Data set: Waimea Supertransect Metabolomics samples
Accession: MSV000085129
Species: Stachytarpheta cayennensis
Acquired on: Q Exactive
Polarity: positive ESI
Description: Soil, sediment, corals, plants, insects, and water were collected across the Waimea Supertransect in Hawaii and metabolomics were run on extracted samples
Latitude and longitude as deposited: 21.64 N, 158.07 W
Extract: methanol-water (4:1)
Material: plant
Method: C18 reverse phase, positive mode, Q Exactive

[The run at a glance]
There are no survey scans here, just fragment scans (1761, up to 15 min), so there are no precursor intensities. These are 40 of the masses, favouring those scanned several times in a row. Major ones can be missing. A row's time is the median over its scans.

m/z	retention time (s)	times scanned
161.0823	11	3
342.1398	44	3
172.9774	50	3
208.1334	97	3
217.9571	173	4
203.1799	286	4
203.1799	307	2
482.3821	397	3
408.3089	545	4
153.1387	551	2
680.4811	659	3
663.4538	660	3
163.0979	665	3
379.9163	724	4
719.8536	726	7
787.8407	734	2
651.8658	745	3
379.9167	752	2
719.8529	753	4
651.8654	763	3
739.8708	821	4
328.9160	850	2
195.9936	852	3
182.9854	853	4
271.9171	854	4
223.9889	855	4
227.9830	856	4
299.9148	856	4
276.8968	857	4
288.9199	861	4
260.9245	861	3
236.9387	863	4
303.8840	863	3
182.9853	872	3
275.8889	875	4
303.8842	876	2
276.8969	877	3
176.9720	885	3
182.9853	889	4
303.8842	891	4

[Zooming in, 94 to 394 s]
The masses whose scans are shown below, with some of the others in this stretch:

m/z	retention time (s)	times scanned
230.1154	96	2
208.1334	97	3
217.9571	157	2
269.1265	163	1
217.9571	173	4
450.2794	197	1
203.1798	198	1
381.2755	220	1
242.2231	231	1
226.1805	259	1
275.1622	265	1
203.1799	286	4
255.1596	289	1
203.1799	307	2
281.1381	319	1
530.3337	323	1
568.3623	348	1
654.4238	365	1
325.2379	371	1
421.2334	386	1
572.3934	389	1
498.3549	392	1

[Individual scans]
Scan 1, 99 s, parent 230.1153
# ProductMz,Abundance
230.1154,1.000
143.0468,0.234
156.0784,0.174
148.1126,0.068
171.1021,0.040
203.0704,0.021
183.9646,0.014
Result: C12H17NNaO2+; most likely C12H17NO2 as [M+Na]+. No structure assigned.
Peak formulas, by exact mass:
- m/z 143.0468 C8H8NaO+ loss of C4H9NO
- m/z 148.1126 C10H14N+ loss of C2H3NaO2
- m/z 156.0784 C9H11NNa+ loss of C3H6O2
- m/z 171.1021 C10H14NNa+•
- m/z 230.1154 C12H17NNaO2+ (precursor)

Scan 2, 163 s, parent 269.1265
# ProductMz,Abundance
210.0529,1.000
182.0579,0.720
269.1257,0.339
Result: C14H18N2NaO2+; most likely C14H18N2O2 as [M+Na]+. No structure assigned.
Peak formulas, by exact mass:
- m/z 182.0579 C10H9NNaO+ loss of C4H9NO
- m/z 210.0529 C11H9NNaO2+ loss of C3H9N
- m/z 269.1257 C14H18N2NaO2+ (precursor)

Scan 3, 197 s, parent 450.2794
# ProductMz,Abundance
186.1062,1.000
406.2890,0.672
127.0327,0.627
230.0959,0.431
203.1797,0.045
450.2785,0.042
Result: Neutral losses: CO2 to 406.2890. Formula candidates: C24H40N3O3S+, score 0.71. Top candidate: [M+H]+ of C24H39N3O3S. Assuming C24H40N3O3S+: assigned ions: 406.2890 C23H40N3OS+, 230.0959 C9H16N3O2S+, 203.1797 C15H23+, 186.1062 C8H16N3S+, 127.0327 C5H7N2S+.

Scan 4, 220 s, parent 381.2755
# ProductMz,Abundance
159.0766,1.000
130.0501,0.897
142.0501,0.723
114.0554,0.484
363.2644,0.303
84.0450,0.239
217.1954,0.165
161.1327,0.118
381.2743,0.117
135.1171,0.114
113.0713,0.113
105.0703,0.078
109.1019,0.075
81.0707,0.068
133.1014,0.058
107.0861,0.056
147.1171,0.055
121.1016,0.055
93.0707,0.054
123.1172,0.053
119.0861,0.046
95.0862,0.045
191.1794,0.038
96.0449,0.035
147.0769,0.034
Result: C21H37N2O4+; most likely C21H36N2O4 as [M+H]+. No structure assigned.
Peak formulas, by exact mass:
- m/z 81.0707 C6H9+
- m/z 84.0450 C4H6NO+
- m/z 93.0707 C7H9+
- m/z 95.0862 C7H11+
- m/z 105.0703 C8H9+
- m/z 107.0861 C8H11+
- m/z 109.1019 C8H13+
- m/z 113.0713 C5H9N2O+
- m/z 114.0554 C5H8NO2+
- m/z 119.0861 C9H11+
- m/z 121.1016 C9H13+
- m/z 123.1172 C9H15+
- m/z 130.0501 C5H8NO3+
- m/z 133.1014 C10H13+
- m/z 135.1171 C10H15+
- m/z 142.0501 C6H8NO3+
- m/z 147.1171 C11H15+
- m/z 159.0766 C6H11N2O3+
- m/z 161.1327 C12H17+
- m/z 217.1954 C16H25+ loss of C5H12N2O4
- m/z 363.2644 C21H35N2O3+ loss of H2O
- m/z 381.2743 C21H37N2O4+ (precursor)

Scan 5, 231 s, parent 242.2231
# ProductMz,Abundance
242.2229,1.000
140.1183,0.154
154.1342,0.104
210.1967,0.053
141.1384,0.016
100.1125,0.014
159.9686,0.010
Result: C13H28N3O+; most likely C13H27N3O as [M+H]+. No structure assigned.
Peak formulas, by exact mass:
- m/z 100.1125 C6H14N+ loss of C7H14N2O
- m/z 140.1183 C7H14N3+ loss of C6H14O
- m/z 141.1384 C8H17N2+ loss of C5H11NO
- m/z 154.1342 C8H16N3+ loss of C5H12O
- m/z 210.1967 C12H24N3+ loss of CH4O
- m/z 242.2229 C13H28N3O+ (precursor)

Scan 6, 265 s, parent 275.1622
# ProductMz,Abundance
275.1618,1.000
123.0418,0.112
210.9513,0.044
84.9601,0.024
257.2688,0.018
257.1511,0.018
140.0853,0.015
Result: Best ion formula, uncertain: C15H24NaO3+.
Peak formulas, by exact mass:
- m/z 123.0418 C5H8NaO2+ loss of C10H16O
- m/z 257.1511 C15H22NaO2+ loss of H2O
- m/z 275.1618 C15H24NaO3+ (precursor)

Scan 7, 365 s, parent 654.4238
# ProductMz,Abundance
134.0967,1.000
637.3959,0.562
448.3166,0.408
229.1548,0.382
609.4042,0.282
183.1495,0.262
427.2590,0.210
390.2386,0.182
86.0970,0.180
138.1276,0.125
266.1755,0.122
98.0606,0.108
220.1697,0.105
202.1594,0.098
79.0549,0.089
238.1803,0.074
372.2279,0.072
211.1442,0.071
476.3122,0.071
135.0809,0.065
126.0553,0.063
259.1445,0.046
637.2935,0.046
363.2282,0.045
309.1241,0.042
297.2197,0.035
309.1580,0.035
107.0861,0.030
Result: Neutral losses: CH3NO to 609.4042.

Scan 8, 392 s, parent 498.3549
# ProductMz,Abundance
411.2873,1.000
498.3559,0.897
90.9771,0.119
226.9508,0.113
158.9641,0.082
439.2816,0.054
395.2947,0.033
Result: Formula candidates: C26H48N3O6+, score 0.11.

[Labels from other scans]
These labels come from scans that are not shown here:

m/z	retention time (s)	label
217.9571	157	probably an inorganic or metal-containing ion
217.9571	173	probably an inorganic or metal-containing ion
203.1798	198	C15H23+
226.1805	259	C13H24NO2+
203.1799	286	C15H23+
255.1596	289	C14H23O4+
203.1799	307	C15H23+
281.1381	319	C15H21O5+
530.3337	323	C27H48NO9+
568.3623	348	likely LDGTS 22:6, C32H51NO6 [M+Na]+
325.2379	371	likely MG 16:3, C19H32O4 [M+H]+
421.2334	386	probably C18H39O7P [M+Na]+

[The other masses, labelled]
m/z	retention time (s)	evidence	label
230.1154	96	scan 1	probably C12H17NO2 [M+Na]+
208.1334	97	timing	probably [M+H]+ of the molecule that gives 230.1154 (C12H17NO2)
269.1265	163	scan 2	probably C14H18N2O2 [M+Na]+
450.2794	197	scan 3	not assigned
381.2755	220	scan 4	probably C21H36N2O4 [M+H]+
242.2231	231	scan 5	probably C13H27N3O [M+H]+
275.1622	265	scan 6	tentatively C15H24NaO3+
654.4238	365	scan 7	not assigned
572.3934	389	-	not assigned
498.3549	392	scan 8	not assigned

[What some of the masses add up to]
- At 96 s, 2 masses probably come from one molecule, C12H17NO2: 230.1154 [M+Na]+ and 208.1334 [M+H]+.